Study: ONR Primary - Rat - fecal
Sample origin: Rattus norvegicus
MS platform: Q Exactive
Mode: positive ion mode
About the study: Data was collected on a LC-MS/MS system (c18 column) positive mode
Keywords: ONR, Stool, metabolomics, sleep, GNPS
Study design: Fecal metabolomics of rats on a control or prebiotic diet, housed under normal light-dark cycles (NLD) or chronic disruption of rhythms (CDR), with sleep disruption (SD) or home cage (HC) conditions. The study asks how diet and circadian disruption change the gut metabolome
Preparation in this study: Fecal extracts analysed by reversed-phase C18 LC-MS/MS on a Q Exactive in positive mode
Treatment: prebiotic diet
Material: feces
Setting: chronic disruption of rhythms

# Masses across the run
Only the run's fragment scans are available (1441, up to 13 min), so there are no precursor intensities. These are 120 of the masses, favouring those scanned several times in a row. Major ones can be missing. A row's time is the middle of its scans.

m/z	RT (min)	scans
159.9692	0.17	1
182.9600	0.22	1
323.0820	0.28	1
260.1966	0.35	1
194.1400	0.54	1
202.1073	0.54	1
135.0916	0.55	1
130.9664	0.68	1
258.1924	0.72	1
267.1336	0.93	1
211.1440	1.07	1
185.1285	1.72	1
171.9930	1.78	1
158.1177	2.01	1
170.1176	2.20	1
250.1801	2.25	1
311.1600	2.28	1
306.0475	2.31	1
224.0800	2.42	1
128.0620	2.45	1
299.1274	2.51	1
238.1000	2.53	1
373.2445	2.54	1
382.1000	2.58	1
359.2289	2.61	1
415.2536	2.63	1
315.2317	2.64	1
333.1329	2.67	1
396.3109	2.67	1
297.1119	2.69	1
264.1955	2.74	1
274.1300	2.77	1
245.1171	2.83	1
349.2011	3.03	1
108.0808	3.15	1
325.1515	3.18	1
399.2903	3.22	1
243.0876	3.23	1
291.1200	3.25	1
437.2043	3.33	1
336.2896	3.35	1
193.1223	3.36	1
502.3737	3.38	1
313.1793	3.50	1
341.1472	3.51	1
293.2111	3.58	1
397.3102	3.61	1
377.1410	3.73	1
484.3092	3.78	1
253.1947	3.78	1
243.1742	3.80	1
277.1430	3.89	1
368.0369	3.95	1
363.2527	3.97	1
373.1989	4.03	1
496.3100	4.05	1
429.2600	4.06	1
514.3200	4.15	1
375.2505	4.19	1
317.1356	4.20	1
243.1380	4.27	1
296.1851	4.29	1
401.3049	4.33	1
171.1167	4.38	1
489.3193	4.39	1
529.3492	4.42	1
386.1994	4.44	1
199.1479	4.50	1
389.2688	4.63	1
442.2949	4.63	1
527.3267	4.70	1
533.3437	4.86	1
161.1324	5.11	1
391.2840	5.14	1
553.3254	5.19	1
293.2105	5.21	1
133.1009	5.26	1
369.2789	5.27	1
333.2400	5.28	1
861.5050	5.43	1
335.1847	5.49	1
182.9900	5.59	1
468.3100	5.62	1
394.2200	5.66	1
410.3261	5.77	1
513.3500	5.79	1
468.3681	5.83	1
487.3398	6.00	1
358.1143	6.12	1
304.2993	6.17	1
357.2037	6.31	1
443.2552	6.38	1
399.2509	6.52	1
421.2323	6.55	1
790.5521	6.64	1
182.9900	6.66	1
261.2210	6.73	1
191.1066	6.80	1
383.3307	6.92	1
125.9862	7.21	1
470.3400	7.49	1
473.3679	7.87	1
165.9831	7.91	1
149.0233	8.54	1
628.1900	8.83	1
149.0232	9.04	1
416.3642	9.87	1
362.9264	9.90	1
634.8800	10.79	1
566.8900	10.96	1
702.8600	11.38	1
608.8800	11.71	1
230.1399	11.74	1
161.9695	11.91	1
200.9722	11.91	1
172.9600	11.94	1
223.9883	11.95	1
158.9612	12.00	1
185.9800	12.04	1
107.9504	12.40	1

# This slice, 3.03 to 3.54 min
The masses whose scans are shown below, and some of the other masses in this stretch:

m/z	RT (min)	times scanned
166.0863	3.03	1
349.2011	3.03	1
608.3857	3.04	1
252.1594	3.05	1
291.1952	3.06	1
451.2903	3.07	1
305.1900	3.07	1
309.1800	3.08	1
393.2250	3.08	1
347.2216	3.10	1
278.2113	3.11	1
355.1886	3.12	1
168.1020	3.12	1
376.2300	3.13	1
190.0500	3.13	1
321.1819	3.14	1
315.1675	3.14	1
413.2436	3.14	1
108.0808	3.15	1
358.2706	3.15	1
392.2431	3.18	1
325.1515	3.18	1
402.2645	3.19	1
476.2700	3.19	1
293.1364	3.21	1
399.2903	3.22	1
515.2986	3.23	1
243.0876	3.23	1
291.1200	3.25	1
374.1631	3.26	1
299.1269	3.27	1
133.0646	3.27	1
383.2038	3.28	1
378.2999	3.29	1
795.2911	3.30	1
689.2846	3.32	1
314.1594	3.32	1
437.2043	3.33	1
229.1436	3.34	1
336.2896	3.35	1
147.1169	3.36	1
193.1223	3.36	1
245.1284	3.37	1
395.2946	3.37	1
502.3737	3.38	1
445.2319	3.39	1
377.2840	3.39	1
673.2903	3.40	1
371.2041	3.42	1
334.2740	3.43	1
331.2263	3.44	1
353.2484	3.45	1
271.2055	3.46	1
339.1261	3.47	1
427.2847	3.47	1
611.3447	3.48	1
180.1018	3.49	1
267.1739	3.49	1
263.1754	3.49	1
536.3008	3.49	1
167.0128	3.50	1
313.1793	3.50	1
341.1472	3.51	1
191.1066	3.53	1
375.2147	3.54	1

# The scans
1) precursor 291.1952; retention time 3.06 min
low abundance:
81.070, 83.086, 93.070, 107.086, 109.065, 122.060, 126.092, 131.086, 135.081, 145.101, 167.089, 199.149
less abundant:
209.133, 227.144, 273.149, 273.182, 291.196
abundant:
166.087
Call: The ion is C18H27O3+. A better scan would help confirm this. Some main peaks are unassigned, so the spectrum may be mixed.

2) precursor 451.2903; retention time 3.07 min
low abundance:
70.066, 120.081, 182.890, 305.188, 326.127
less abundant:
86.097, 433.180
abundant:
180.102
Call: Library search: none. No confident formula. Low-mass fragments fit 120.081 C8H10N+, 86.097 C5H12N+, 70.066 C4H8N+.

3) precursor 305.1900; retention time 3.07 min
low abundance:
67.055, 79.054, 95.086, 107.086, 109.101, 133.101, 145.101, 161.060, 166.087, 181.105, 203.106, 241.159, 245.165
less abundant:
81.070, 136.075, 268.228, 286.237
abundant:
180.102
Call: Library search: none. No confident formula. Low-mass fragments fit 107.086 C8H11+, 95.086 C7H11+, 81.070 C6H9+.

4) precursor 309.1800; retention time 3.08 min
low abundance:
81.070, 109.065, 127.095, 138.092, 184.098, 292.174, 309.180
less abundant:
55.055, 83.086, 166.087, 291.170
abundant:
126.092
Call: Best ion formula, uncertain: C16H25N2O4+. A better scan would help confirm this.
Peak formulas, by exact mass:
- 55.055 C4H7+
- 83.086 C6H11+
- 126.092 C7H12NO+
- 138.092 C8H12NO+
- 166.087 C9H12NO2+
- 291.170 C16H23N2O3+
- 309.180 C16H25N2O4+ precursor
Ranked candidates for C16H24N2O4 [M+H]+:
- COC(=O)C(CC(C)C)NC(=O)C(N)Cc1ccc(O)cc1 (in silico) (0.10)
- something else (0.90)

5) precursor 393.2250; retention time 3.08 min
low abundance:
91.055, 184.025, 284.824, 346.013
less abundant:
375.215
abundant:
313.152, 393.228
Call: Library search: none. No confident formula. Losses from the precursor: H2O to 375.215. Low-mass fragments fit 91.055 C7H7+.

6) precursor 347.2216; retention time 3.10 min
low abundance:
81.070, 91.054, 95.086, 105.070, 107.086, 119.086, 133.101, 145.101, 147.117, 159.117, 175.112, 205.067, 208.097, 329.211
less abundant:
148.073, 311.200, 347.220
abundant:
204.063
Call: Ion C21H31O4+, likely [M+H]+ of C21H30O4; structure open.

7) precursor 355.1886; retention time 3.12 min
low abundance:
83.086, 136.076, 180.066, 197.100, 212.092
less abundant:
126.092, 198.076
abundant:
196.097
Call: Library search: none. No confident formula. Low-mass fragments fit 126.092 C7H12NO+, 83.086 C6H11+.

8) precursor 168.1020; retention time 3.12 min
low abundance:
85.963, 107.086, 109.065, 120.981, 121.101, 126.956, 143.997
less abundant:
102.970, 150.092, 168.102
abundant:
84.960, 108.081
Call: Best ion formula, uncertain: C9H14NO2+.
Peak formulas, by exact mass:
- 107.086 C8H11+
- 108.081 C7H10N+
- 150.092 C9H12NO+
- 168.102 C9H14NO2+ precursor

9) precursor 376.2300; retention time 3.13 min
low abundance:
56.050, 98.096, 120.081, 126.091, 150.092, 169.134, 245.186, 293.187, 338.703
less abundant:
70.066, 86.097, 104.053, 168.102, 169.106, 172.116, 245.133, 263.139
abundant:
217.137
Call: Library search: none. No confident formula. Low-mass fragments fit 169.134 C9H17N2O+, 120.081 C8H10N+, 86.097 C5H12N+, 70.066 C4H8N+, 56.050 C3H6N+.

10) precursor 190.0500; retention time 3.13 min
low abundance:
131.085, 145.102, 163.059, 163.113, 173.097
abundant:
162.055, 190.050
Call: Ion C10H8NO3+, likely [M+H]+ of C10H7NO3; structure open. Class: Quinolines and derivatives. A better scan would help confirm this.
Peak formulas, by exact mass:
- 162.055 C9H8NO2+
- 190.050 C10H8NO3+ precursor
Ranked candidates for C10H7NO3 [M+H]+:
- Kynurenic acid, O=C(O)c1cc(=O)c2ccccc2[nH]1 (0.48)
- 8-hydroxy-2-quinolinecarboxylic acid, O=C(O)c1ccc2cccc(O)c2n1 (0.06)
- something else (0.46)

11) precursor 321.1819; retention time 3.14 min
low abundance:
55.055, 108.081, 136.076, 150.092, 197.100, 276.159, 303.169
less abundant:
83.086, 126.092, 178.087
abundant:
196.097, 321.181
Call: Best ion formula, uncertain: C17H25N2O4+.
Peak formulas, by exact mass:
- 55.055 C4H7+
- 83.086 C6H11+
- 126.092 C7H12NO+
- 150.092 C9H12NO+
- 178.087 C10H12NO2+
- 196.097 C10H14NO3+
- 321.181 C17H25N2O4+ precursor

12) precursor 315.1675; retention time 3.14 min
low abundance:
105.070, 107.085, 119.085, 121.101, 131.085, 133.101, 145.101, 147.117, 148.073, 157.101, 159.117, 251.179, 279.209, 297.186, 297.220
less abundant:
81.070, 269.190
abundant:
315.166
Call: The ion is C16H24N2NaO3+. Another ion of the same compound would help confirm this.
Peak formulas, by exact mass:
- 81.070 C6H9+
- 105.070 C8H9+
- 107.085 C8H11+
- 119.085 C9H11+
- 121.101 C9H13+
- 131.085 C10H11+
- 133.101 C10H13+
- 145.101 C11H13+
- 147.117 C11H15+
- 148.073 C7H11NNaO+
- 157.101 C12H13+
- 159.117 C12H15+
- 315.166 C16H24N2NaO3+ precursor

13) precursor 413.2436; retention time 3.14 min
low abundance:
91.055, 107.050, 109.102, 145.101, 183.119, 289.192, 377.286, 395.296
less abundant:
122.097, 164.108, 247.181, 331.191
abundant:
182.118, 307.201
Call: Best ion formula, uncertain: C24H33N2O4+.
Peak formulas, by exact mass:
- 91.055 C7H7+
- 107.050 C7H7O+
- 122.097 C8H12N+
- 145.101 C11H13+
- 164.108 C10H14NO+
- 182.118 C10H16NO2+
- 247.181 C15H23N2O+
- 289.192 C17H25N2O2+
- 307.201 C17H27N2O3+
- 331.191 C20H27O4+

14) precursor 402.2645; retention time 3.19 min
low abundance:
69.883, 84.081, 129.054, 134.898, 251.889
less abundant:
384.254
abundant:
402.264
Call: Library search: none. Ranked ion formulas (unconfirmed): C24H36NO4+ 0.91. The first would be C24H35NO4 as [M+H]+. If C24H36NO4+: assigned ions: 384.254 C24H34NO3+, 129.054 C6H9O3+, 84.081 C5H10N+. Losses from the precursor: H2O to 384.254.

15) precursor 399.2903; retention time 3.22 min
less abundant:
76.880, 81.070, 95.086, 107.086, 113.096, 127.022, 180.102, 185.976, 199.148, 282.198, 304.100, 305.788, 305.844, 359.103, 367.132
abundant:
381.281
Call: The ion is C26H39O3+. Class: Steroids and steroid derivatives. A better scan would help confirm this.
Peak formulas, by exact mass:
- 81.070 C6H9+
- 95.086 C7H11+
- 107.086 C8H11+
- 113.096 C7H13O+
- 199.148 C15H19+
- 282.198 C20H26O+•
- 381.281 C26H37O2+

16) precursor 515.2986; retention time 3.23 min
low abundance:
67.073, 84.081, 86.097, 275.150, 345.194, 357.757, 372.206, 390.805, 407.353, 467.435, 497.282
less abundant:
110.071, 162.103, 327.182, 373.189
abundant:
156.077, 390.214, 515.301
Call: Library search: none. No confident formula. Low-mass fragments fit 162.103 C9H12N3+, 156.077 C6H10N3O2+, 110.071 C5H8N3+, 86.097 C5H12N+, 84.081 C5H10N+.

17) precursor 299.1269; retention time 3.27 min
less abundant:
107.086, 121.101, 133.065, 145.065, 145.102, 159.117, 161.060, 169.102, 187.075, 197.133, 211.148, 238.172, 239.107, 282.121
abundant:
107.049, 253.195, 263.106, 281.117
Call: Tentatively Enterolactone, O=C1OCC(Cc2cccc(O)c2)C1Cc1cccc(O)c1 (C18H18O4, [M+H]+).
Peak formulas, by exact mass:
- 107.049 C7H7O+
- 107.086 C8H11+
- 121.101 C9H13+
- 133.065 C9H9O+
- 145.065 C10H9O+
- 145.102 C11H13+
- 159.117 C12H15+
- 161.060 C10H9O2+
- 169.102 C13H13+
- 187.075 C12H11O2+
- 197.133 C15H17+
- 211.148 C16H19+
- 239.107 C16H15O2+
- 263.106 C18H15O2+
- 281.117 C18H17O3+
Ranked candidates for C18H18O4 [M+H]+:
- Enterolactone, O=C1OCC(Cc2cccc(O)c2)C1Cc1cccc(O)c1 (0.62)
- 4,5-bis[(3-hydroxyphenyl)methyl]oxolan-3-one, O=C1COC(Cc2cccc(O)c2)C1Cc1cccc(O)c1 (0.03)
- something else (0.35)

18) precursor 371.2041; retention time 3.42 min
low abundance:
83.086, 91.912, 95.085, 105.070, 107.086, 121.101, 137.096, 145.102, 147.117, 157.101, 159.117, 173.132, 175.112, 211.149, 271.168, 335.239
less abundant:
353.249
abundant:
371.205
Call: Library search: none. No confident formula. Low-mass fragments fit 173.132 C13H17+, 159.117 C12H15+, 157.101 C12H13+, 147.117 C11H15+, 145.102 C11H13+, 121.101 C9H13+, 107.086 C8H11+, 105.070 C8H9+, 95.085 C7H11+, 83.086 C6H11+.

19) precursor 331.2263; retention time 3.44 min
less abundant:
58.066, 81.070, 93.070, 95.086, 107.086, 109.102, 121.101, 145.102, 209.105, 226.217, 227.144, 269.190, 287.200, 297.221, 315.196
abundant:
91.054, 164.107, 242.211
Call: Ion C21H31O3+, likely [M+H]+ of C21H30O3; structure open.
Peak formulas, by exact mass:
- 81.070 C6H9+
- 91.054 C7H7+
- 93.070 C7H9+
- 95.086 C7H11+
- 107.086 C8H11+
- 109.102 C8H13+
- 121.101 C9H13+
- 145.102 C11H13+
- 227.144 C16H19O+
- 269.190 C19H25O+
- 287.200 C19H27O2+
- 315.196 C20H27O3+

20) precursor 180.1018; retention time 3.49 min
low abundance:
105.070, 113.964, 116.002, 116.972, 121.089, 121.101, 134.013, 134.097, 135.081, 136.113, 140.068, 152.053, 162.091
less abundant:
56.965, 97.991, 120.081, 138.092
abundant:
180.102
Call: The ion is C10H14NO2+.

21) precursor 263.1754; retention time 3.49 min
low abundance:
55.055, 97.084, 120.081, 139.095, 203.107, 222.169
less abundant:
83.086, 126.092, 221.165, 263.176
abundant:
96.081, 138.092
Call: Best ion formula, uncertain: C15H23N2O2+.
Peak formulas, by exact mass:
- 55.055 C4H7+
- 83.086 C6H11+
- 96.081 C6H10N+
- 126.092 C7H12NO+
- 138.092 C8H12NO+
- 221.165 C13H21N2O+
- 263.176 C15H23N2O2+ precursor

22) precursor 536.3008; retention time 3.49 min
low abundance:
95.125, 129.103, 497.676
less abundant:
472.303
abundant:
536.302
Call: Ion C27H47NNaO6S+, likely [M+Na]+ of C27H47NO6S; structure open. Another ion of the same compound would help confirm this.
Peak formulas, by exact mass:
- 472.303 C26H43NNaO5+
- 536.302 C27H47NNaO6S+ precursor

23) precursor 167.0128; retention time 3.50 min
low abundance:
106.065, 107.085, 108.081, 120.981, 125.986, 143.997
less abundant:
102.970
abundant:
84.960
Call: Likely inorganic or metal-containing ion.

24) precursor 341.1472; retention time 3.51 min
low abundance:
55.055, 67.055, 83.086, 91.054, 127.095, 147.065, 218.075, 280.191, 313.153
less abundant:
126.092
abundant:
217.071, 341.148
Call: Best ion formula, uncertain: C17H22N2NaO4+. A better scan would help confirm this.
Peak formulas, by exact mass:
- 55.055 C4H7+
- 83.086 C6H11+
- 126.092 C7H12NO+
- 147.065 C6H11O4+
- 217.071 C10H12NNaO3+•
- 313.153 C16H22N2NaO3+
- 341.148 C17H22N2NaO4+ precursor

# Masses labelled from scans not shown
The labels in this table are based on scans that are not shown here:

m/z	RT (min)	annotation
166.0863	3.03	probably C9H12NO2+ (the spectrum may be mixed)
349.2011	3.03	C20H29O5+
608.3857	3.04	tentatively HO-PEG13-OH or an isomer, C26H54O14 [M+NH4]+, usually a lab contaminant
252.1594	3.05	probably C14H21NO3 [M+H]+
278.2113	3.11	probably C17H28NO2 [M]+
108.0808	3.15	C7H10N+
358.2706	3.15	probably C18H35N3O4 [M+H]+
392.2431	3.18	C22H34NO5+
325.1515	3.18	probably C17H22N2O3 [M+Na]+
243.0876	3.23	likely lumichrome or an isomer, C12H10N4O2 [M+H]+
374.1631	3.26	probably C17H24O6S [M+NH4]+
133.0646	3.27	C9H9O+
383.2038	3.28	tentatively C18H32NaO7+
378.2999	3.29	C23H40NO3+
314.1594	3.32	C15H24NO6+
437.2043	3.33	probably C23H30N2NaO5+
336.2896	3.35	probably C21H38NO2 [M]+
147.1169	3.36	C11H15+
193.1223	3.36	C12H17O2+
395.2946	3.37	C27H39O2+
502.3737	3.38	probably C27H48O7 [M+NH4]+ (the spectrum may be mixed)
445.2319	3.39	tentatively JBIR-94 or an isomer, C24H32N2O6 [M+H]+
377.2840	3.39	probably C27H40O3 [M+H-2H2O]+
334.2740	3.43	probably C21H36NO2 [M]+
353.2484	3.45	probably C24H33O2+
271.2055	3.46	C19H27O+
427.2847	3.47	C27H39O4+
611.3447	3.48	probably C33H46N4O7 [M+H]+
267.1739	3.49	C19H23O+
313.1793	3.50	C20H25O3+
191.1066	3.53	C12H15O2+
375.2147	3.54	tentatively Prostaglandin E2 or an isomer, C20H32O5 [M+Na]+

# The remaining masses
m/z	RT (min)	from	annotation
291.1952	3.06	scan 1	probably C18H27O3+ (the spectrum may be mixed)
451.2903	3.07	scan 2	unlabelled
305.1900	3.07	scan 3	unlabelled
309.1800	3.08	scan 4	tentatively C16H25N2O4+
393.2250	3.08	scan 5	unlabelled
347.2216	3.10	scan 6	probably C21H30O4 [M+H]+
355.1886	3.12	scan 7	unlabelled
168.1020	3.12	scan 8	tentatively C9H14NO2+
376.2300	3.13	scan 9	unlabelled
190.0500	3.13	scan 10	probably C10H7NO3 [M+H]+
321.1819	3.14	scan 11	tentatively C17H25N2O4+
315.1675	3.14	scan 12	probably C16H24N2NaO3+
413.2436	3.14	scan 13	tentatively C24H33N2O4+
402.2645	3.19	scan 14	unlabelled
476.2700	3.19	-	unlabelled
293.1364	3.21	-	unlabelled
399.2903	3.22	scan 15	probably C26H39O3+
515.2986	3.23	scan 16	unlabelled
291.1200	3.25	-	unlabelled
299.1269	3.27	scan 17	tentatively Enterolactone, C18H18O4 [M+H]+
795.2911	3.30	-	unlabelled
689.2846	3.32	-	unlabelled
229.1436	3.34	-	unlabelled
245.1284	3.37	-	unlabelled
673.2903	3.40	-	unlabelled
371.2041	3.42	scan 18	unlabelled
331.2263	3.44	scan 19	probably C21H30O3 [M+H]+
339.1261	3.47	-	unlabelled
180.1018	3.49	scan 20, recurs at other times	probably C10H14NO2+ (perhaps background, or a peak's tail)
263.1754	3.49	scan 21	tentatively C15H23N2O2+
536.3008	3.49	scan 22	probably C27H47NO6S [M+Na]+
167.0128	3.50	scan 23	probably an inorganic or metal-containing ion
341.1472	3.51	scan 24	tentatively C17H22N2NaO4+